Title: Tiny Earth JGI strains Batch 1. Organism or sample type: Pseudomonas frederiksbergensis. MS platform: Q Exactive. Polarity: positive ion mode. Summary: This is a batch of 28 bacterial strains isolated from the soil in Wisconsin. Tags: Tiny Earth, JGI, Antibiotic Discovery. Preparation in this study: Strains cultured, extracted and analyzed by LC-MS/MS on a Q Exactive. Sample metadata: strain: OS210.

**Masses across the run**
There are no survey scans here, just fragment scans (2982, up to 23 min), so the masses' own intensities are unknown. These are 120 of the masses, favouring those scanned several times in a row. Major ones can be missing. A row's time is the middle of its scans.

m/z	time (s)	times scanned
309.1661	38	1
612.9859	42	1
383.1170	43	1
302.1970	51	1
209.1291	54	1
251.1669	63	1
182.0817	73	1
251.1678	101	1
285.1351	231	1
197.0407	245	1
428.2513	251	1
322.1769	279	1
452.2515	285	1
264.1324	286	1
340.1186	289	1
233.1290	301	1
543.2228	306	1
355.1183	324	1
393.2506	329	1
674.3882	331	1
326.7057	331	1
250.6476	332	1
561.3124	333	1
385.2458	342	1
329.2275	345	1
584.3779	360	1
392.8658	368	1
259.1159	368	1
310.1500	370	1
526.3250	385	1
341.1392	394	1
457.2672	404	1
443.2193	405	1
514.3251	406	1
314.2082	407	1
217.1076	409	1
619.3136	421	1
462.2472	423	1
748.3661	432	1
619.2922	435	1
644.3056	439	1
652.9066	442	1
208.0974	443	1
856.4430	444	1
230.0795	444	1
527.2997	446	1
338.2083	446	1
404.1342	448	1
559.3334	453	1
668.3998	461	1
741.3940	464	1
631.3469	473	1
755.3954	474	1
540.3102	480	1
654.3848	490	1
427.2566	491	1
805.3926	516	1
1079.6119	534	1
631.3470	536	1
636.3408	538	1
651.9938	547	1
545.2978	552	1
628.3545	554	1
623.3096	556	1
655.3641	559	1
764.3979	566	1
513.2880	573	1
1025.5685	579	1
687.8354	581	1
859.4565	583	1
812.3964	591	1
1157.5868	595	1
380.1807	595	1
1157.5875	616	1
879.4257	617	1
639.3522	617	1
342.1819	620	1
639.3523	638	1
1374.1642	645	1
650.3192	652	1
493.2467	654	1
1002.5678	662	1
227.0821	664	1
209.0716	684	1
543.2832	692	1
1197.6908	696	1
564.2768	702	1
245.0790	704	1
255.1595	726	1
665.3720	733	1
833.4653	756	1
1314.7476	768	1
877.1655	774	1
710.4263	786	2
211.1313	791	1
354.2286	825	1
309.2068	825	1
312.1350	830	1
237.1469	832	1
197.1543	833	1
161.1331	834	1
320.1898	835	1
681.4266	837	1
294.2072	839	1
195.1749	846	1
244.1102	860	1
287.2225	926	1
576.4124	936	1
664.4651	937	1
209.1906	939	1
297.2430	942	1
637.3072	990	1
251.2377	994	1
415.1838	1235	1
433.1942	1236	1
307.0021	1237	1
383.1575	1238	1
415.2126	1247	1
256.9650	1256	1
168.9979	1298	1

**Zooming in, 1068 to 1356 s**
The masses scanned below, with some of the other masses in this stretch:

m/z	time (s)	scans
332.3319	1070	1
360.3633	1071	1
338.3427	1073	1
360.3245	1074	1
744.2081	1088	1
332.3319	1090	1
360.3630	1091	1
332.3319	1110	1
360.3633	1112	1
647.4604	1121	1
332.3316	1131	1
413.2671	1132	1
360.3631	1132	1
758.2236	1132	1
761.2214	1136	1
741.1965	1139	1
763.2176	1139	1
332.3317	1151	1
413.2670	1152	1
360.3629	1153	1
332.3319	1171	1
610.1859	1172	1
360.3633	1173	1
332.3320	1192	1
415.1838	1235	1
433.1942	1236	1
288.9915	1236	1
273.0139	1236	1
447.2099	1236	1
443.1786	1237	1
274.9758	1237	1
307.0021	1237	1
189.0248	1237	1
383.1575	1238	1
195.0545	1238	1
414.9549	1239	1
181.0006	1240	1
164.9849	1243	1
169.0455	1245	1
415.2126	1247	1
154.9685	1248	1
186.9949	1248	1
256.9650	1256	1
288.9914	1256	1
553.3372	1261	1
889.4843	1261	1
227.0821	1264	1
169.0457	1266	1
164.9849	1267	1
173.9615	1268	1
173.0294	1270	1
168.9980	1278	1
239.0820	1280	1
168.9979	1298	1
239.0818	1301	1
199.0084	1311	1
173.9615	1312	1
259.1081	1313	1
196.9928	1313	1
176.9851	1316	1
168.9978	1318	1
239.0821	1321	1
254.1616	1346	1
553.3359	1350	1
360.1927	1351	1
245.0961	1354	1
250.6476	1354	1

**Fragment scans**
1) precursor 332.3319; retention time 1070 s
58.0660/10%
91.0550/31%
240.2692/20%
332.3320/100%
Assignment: [M]+ of C23H42N: Benzyl-dimethyl-tetradecylammonium, CCCCCCCCCCCCCC[N+](C)(C)Cc1ccccc1, or an isomer much like it. Likely class: Benzene and substituted derivatives.
Fragment ions: 58.0660: C3H8N+; 91.0550: C7H7+; 240.2692: C16H34N+ loss of C7H8; 332.3320: C23H42N+ precursor

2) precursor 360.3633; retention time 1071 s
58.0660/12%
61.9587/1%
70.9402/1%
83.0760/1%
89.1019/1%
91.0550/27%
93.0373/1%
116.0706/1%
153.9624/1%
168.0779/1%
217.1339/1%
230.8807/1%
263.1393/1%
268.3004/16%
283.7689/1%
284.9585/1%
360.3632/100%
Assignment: [M]+ of C25H46N: Cetalkonium, CCCCCCCCCCCCCCCC[N+](C)(C)Cc1ccccc1, or an isomer much like it. Likely class: Benzene and substituted derivatives.
Fragment ions: 58.0660: C3H8N+; 91.0550: C7H7+; 268.3004: C18H38N+ loss of C7H8; 360.3632: C25H46N+ precursor

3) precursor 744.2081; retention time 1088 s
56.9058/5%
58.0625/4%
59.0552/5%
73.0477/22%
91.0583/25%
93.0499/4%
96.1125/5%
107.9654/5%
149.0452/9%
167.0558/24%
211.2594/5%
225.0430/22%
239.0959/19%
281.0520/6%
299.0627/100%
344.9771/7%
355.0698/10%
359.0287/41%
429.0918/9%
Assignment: Likely siloxane background ion.

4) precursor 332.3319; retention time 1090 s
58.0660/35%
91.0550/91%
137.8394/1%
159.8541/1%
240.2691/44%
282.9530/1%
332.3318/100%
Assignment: [M]+ of C23H42N: Benzyl-dimethyl-tetradecylammonium, CCCCCCCCCCCCCC[N+](C)(C)Cc1ccccc1, or an isomer much like it. Likely class: Benzene and substituted derivatives.
Fragment ions: 58.0660: C3H8N+; 91.0550: C7H7+; 240.2691: C16H34N+ loss of C7H8; 332.3318: C23H42N+ precursor

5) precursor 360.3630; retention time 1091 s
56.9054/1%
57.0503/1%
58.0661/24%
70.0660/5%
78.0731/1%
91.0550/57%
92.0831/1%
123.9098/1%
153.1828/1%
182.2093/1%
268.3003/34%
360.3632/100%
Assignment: [M]+ of C25H46N: Cetalkonium, CCCCCCCCCCCCCCCC[N+](C)(C)Cc1ccccc1, or an isomer much like it. Likely class: Benzene and substituted derivatives.
Fragment ions: 58.0661: C3H8N+; 70.0660: C4H8N+; 91.0550: C7H7+; 268.3003: C18H38N+ loss of C7H8; 360.3632: C25H46N+ precursor

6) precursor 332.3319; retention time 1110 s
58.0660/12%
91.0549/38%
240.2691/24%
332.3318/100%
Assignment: [M]+ of C23H42N: Benzyl-dimethyl-tetradecylammonium, CCCCCCCCCCCCCC[N+](C)(C)Cc1ccccc1, or an isomer much like it. Likely class: Benzene and substituted derivatives.
Fragment ions: 58.0660: C3H8N+; 91.0549: C7H7+; 240.2691: C16H34N+ loss of C7H8; 332.3318: C23H42N+ precursor

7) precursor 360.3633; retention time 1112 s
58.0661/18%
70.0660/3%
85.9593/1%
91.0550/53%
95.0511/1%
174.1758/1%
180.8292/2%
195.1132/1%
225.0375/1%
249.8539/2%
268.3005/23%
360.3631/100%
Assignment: [M]+ of C25H46N: Cetalkonium, CCCCCCCCCCCCCCCC[N+](C)(C)Cc1ccccc1, or an isomer much like it. Likely class: Benzene and substituted derivatives.
Fragment ions: 58.0661: C3H8N+; 70.0660: C4H8N+; 91.0550: C7H7+; 268.3005: C18H38N+ loss of C7H8; 360.3631: C25H46N+ precursor

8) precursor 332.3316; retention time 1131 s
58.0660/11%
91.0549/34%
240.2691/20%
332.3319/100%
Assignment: [M]+ of C23H42N: Benzyl-dimethyl-tetradecylammonium, CCCCCCCCCCCCCC[N+](C)(C)Cc1ccccc1, or an isomer much like it. Likely class: Benzene and substituted derivatives.
Fragment ions: 58.0660: C3H8N+; 91.0549: C7H7+; 240.2691: C16H34N+ loss of C7H8; 332.3319: C23H42N+ precursor

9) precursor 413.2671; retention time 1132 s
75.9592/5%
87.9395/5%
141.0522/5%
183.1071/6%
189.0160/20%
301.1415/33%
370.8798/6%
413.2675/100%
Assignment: Tentatively Dioctyl Phthalate, CCCCCCCCOC(=O)c1ccccc1C(=O)OCCCCCCCC or a related isomer (C24H38O4, [M+Na]+). Likely class: Benzene and substituted derivatives.
Fragment ions: 141.0522: C5H10NaO3+; 189.0160: C8H6NaO4+; 301.1415: C16H22NaO4+; 413.2675: C24H38NaO4+ precursor

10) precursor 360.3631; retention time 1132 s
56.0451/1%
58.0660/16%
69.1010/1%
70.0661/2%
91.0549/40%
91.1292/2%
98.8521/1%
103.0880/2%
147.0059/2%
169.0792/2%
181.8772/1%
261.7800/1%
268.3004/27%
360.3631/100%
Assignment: [M]+ of C25H46N: Cetalkonium, CCCCCCCCCCCCCCCC[N+](C)(C)Cc1ccccc1, or an isomer much like it. Likely class: Benzene and substituted derivatives.
Fragment ions: 58.0660: C3H8N+; 70.0661: C4H8N+; 91.0549: C7H7+; 268.3004: C18H38N+ loss of C7H8; 360.3631: C25H46N+ precursor

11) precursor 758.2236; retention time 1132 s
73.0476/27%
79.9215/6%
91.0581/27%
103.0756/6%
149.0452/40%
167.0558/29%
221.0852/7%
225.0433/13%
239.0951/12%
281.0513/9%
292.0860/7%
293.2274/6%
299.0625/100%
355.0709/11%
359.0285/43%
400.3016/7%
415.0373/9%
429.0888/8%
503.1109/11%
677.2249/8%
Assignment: Likely siloxane background ion.

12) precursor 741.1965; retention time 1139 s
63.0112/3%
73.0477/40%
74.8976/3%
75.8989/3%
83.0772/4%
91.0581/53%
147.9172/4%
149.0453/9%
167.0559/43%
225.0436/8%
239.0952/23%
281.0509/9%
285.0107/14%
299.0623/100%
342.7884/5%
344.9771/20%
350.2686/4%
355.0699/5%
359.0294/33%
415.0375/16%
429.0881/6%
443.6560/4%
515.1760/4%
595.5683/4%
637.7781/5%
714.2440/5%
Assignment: Likely siloxane background ion.

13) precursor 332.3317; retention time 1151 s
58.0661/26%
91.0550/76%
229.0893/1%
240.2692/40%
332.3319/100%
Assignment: [M]+ of C23H42N: Benzyl-dimethyl-tetradecylammonium, CCCCCCCCCCCCCC[N+](C)(C)Cc1ccccc1, or an isomer much like it. Likely class: Benzene and substituted derivatives.
Fragment ions: 58.0661: C3H8N+; 91.0550: C7H7+; 240.2692: C16H34N+ loss of C7H8; 332.3319: C23H42N+ precursor

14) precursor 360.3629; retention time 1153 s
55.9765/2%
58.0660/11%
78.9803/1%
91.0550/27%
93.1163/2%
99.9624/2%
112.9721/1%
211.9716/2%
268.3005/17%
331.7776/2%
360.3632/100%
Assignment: [M]+ of C25H46N: Cetalkonium, CCCCCCCCCCCCCCCC[N+](C)(C)Cc1ccccc1, or an isomer much like it. Likely class: Benzene and substituted derivatives.
Fragment ions: 58.0660: C3H8N+; 91.0550: C7H7+; 268.3005: C18H38N+ loss of C7H8; 360.3632: C25H46N+ precursor

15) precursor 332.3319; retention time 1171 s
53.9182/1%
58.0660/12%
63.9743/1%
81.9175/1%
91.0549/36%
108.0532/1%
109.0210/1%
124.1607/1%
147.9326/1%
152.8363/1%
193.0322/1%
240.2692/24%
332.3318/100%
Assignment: [M]+ of C23H42N: Benzyl-dimethyl-tetradecylammonium, CCCCCCCCCCCCCC[N+](C)(C)Cc1ccccc1, or an isomer much like it. Likely class: Benzene and substituted derivatives.
Fragment ions: 58.0660: C3H8N+; 91.0549: C7H7+; 240.2692: C16H34N+ loss of C7H8; 332.3318: C23H42N+ precursor

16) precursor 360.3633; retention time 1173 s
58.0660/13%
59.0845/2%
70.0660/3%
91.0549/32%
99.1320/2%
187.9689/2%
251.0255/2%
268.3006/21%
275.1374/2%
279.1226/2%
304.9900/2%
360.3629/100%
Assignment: [M]+ of C25H46N: Cetalkonium, CCCCCCCCCCCCCCCC[N+](C)(C)Cc1ccccc1, or an isomer much like it. Likely class: Benzene and substituted derivatives.
Fragment ions: 58.0660: C3H8N+; 70.0660: C4H8N+; 91.0549: C7H7+; 268.3006: C18H38N+ loss of C7H8; 360.3629: C25H46N+ precursor

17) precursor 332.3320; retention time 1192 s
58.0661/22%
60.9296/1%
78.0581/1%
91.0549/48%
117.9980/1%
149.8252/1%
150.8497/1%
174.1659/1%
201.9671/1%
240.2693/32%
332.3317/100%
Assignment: [M]+ of C23H42N: Benzyl-dimethyl-tetradecylammonium, CCCCCCCCCCCCCC[N+](C)(C)Cc1ccccc1, or an isomer much like it. Likely class: Benzene and substituted derivatives.
Fragment ions: 58.0661: C3H8N+; 91.0549: C7H7+; 240.2693: C16H34N+ loss of C7H8; 332.3317: C23H42N+ precursor

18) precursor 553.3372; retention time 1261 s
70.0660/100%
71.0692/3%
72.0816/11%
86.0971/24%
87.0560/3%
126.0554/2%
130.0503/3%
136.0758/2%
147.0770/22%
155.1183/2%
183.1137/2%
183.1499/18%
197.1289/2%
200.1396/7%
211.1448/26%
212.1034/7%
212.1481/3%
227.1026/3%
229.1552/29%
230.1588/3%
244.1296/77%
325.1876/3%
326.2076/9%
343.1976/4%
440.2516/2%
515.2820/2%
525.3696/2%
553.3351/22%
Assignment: Tentatively CC(C)CC(N)C(=O)N1CCCC1C(=O)NC(C(=O)N1CCCC1C(=O)NC(CCC(N)=O)C(=O)O)C(C)C or a related isomer (C26H44N6O7, [M+H]+).
Fragment ions: 70.0660: C4H8N+; 72.0816: C4H10N+; 86.0971: C5H12N+; 147.0770: C5H11N2O3+; 183.1499: C10H19N2O+; 200.1396: C9H18N3O2+; 211.1448: C11H19N2O2+; 212.1034: C9H14N3O3+; 229.1552: C11H21N2O3+; 244.1296: C10H18N3O4+; 553.3351: C26H45N6O7+ precursor
Structure candidates for C26H44N6O7 [M+H]+, most likely first: CC(C)CC(N)C(=O)N1CCCC1C(=O)NC(C(=O)N1CCCC1C(=O)NC(CCC(N)=O)C(=O)O)C(C)C (0.32); not listed (0.68)

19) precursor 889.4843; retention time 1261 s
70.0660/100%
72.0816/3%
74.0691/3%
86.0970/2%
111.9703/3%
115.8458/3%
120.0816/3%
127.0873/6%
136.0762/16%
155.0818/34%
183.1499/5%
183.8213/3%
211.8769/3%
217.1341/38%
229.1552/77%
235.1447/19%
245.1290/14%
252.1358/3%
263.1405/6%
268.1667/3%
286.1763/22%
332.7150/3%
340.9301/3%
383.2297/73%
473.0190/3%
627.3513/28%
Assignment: Tentatively CCC(C)C(NC(=O)C1CCCN1C(=O)CNC(=O)C1CCCN1C(=O)C(Cc1ccccc1)NC(=O)C1CCCN1C(=O)C(Cc1ccc(O)cc1)NC(=O)C(N)C(C)C)C(=O)O or a related isomer (C46H64N8O10, [M+H]+). Likely class: Carboxylic acids and derivatives.
Fragment ions: 70.0660: C4H8N+; 127.0873: C6H11N2O+; 136.0762: C8H10NO+; 155.0818: C7H11N2O2+; 183.1499: C10H19N2O+; 217.1341: C13H17N2O+; 229.1552: C11H21N2O3+; 235.1447: C13H19N2O2+; 245.1290: C14H17N2O2+; 263.1405: C14H19N2O3+; 286.1763: C13H24N3O4+; 627.3513: C32H47N6O7+
Structure candidates for C46H64N8O10 [M+H]+, most likely first: CCC(C)C(NC(=O)C1CCCN1C(=O)CNC(=O)C1CCCN1C(=O)C(Cc1ccccc1)NC(=O)C1CCCN1C(=O)C(Cc1ccc(O)cc1)NC(=O)C(N)C(C)C)C(=O)O (0.23); CCC(C)C(NC(=O)C1CCCN1C(=O)CNC(=O)C1CCCN1C(=O)C(Cc1ccccc1)NC(=O)C1CCCN1C(=O)C(NC(=O)C(N)Cc1ccc(O)cc1)C(C)C)C(=O)O (in silico) (0.03); not listed (0.74)

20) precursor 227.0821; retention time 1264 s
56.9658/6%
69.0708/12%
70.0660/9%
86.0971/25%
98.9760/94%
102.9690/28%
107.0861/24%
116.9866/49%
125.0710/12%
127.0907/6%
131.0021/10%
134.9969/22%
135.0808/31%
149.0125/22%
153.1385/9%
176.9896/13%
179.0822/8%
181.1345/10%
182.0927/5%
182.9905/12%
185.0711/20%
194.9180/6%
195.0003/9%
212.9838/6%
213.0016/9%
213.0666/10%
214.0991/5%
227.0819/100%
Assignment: Composition C13H11N2O2+; not identified further. This scan alone may not settle the call. Some main peaks are unassigned, so the spectrum may be mixed.

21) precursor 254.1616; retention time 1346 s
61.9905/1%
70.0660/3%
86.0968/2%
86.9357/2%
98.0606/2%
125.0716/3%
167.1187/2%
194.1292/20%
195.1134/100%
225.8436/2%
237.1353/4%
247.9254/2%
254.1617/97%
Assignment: Tentatively Verpacamide A, NC(N)=NCCCC1NC(=O)C2CCCN2C1=O or a related isomer (C11H19N5O2, [M+H]+). Likely class: Carboxylic acids and derivatives.
Fragment ions: 194.1292: C10H16N3O+ loss of CH4N2O; 195.1134: C10H15N2O2+ loss of CH5N3; 254.1617: C11H20N5O2+ precursor

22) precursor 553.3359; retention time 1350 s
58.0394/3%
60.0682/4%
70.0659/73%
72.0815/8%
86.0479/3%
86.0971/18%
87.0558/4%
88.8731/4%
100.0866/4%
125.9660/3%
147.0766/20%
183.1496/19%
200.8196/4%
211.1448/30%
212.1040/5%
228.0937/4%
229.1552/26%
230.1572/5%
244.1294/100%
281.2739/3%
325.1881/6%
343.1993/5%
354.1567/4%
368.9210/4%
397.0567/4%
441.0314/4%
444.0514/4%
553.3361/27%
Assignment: Tentatively CC(C)CC(N)C(=O)N1CCCC1C(=O)NC(C(=O)N1CCCC1C(=O)NC(CCC(N)=O)C(=O)O)C(C)C or a related isomer (C26H44N6O7, [M+H]+).
Fragment ions: 70.0659: C4H8N+; 72.0815: C4H10N+; 86.0971: C5H12N+; 87.0558: C3H7N2O+; 147.0766: C5H11N2O3+; 183.1496: C10H19N2O+; 211.1448: C11H19N2O2+; 212.1040: C9H14N3O3+; 229.1552: C11H21N2O3+; 244.1294: C10H18N3O4+; 325.1881: C15H25N4O4+; 343.1993: C15H27N4O5+; 354.1567: C17H24NO7+; 553.3361: C26H45N6O7+ precursor
Structure candidates for C26H44N6O7 [M+H]+, most likely first: CC(C)CC(N)C(=O)N1CCCC1C(=O)NC(C(=O)N1CCCC1C(=O)NC(CCC(N)=O)C(=O)O)C(C)C (0.32); not listed (0.68)

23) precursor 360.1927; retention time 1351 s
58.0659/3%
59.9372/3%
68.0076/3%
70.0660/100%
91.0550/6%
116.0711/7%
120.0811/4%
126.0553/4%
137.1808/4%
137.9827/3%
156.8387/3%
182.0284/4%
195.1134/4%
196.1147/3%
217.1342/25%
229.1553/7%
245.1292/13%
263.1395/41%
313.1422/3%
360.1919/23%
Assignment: Tentatively Pro-Pro-Phe, O=C(O)C(Cc1ccccc1)NC(=O)C1CCCN1C(=O)C1CCCN1 or a related isomer (C19H25N3O4, [M+H]+). Likely class: Polypeptides.
Fragment ions: 70.0660: C4H8N+; 91.0550: C7H7+; 116.0711: C5H10NO2+; 217.1342: C13H17N2O+; 229.1553: C11H21N2O3+; 245.1292: C14H17N2O2+; 263.1395: C14H19N2O3+ loss of C5H7NO; 360.1919: C19H26N3O4+ precursor
Structure candidates for C19H25N3O4 [M+H]+, most likely first: Pro-Pro-Phe, O=C(O)C(Cc1ccccc1)NC(=O)C1CCCN1C(=O)C1CCCN1 (0.34); Pro-Phe-Pro, O=C(NC(Cc1ccccc1)C(=O)N1CCCC1C(=O)O)C1CCCN1 (0.04); not listed (0.62)

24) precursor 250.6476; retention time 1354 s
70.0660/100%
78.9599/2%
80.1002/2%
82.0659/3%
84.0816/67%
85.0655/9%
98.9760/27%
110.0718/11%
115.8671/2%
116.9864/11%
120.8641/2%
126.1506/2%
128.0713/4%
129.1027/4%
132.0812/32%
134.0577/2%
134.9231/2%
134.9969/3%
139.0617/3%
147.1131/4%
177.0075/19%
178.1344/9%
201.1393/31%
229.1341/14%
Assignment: Unassigned.

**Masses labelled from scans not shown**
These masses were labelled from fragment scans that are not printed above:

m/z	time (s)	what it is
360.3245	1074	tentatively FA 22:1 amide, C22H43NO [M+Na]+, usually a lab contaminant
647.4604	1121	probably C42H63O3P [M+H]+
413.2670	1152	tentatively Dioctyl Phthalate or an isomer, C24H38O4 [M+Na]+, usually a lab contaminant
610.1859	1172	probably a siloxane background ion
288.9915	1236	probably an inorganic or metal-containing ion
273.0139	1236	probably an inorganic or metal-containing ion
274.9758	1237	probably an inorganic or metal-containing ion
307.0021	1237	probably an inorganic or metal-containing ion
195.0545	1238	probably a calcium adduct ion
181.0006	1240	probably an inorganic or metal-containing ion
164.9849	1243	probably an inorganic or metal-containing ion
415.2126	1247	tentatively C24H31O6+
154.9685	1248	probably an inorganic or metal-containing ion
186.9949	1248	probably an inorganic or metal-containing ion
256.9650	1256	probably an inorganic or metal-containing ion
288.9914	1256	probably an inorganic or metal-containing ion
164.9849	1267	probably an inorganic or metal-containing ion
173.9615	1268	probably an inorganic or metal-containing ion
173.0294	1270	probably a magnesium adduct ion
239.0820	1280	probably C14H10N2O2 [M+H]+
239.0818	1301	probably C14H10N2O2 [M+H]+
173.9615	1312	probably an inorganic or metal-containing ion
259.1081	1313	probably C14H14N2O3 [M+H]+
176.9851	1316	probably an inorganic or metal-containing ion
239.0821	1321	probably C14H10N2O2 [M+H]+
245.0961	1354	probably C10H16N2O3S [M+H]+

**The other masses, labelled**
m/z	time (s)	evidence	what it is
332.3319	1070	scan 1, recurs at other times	Benzyl-dimethyl-tetradecylammonium or an isomer, C23H42N [M]+, usually a lab contaminant (perhaps background, or a peak's tail)
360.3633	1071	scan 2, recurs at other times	Cetalkonium or an isomer, C25H46N [M]+, usually a lab contaminant (perhaps background, or a peak's tail)
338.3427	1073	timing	probably [M+H]+ of the molecule that gives 360.3245 (tentatively FA 22:1 amide), usually a lab contaminant
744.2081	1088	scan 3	probably a siloxane background ion
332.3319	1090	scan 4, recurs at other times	Benzyl-dimethyl-tetradecylammonium or an isomer, C23H42N [M]+, usually a lab contaminant (perhaps background, or a peak's tail)
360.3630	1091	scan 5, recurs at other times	Cetalkonium or an isomer, C25H46N [M]+, usually a lab contaminant (perhaps background, or a peak's tail)
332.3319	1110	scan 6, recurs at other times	Benzyl-dimethyl-tetradecylammonium or an isomer, C23H42N [M]+, usually a lab contaminant (perhaps background, or a peak's tail)
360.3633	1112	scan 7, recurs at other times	Cetalkonium or an isomer, C25H46N [M]+, usually a lab contaminant (perhaps background, or a peak's tail)
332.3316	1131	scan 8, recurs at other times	Benzyl-dimethyl-tetradecylammonium or an isomer, C23H42N [M]+, usually a lab contaminant (perhaps background, or a peak's tail)
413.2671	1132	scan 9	tentatively Dioctyl Phthalate or an isomer, C24H38O4 [M+Na]+, usually a lab contaminant
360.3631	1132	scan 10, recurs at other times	Cetalkonium or an isomer, C25H46N [M]+, usually a lab contaminant (perhaps background, or a peak's tail)
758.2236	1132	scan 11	probably a siloxane background ion
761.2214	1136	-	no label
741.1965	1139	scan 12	probably a siloxane background ion
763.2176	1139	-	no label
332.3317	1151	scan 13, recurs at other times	Benzyl-dimethyl-tetradecylammonium or an isomer, C23H42N [M]+, usually a lab contaminant (perhaps background, or a peak's tail)
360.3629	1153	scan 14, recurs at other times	Cetalkonium or an isomer, C25H46N [M]+, usually a lab contaminant (perhaps background, or a peak's tail)
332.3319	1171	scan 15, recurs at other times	Benzyl-dimethyl-tetradecylammonium or an isomer, C23H42N [M]+, usually a lab contaminant (perhaps background, or a peak's tail)
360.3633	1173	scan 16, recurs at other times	Cetalkonium or an isomer, C25H46N [M]+, usually a lab contaminant (perhaps background, or a peak's tail)
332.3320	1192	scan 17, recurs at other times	Benzyl-dimethyl-tetradecylammonium or an isomer, C23H42N [M]+, usually a lab contaminant (perhaps background, or a peak's tail)
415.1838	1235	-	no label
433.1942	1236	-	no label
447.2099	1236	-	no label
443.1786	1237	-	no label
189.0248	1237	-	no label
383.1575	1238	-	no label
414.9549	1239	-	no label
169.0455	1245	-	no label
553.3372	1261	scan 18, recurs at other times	tentatively CC(C)CC(N)C(=O)N1CCCC1C(=O)NC(C(=O)N1CCCC1C(=O)NC(CCC(N)=O)C(=O)O)C(C)C or an isomer, C26H44N6O7 [M+H]+ (perhaps background, or a peak's tail)
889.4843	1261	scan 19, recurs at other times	tentatively CCC(C)C(NC(=O)C1CCCN1C(=O)CNC(=O)C1CCCN1C(=O)C(Cc1ccccc1)NC(=O)C1CCCN1C(=O)C(Cc1ccc(O)cc1)NC(=O)C(N)C(C)C)C(=O)O or an isomer, C46H64N8O10 [M+H]+ (perhaps background, or a peak's tail)
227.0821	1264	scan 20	probably C13H11N2O2+ (the spectrum may be mixed)
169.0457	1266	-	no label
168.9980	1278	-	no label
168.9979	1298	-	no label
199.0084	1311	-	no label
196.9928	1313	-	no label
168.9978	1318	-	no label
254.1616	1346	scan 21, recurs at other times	tentatively Verpacamide A or an isomer, C11H19N5O2 [M+H]+ (perhaps background, or a peak's tail)
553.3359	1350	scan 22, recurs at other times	tentatively CC(C)CC(N)C(=O)N1CCCC1C(=O)NC(C(=O)N1CCCC1C(=O)NC(CCC(N)=O)C(=O)O)C(C)C or an isomer, C26H44N6O7 [M+H]+ (perhaps background, or a peak's tail)
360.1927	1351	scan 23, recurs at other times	tentatively Pro-Pro-Phe or an isomer, C19H25N3O4 [M+H]+ (perhaps background, or a peak's tail)
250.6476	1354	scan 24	no label

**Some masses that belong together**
- At 1074 s, 2 masses probably come from one molecule, tentatively FA 22:1 amide (C22H43NO), usually a lab contaminant: 360.3245 [M+Na]+ and 338.3427 [M+H]+.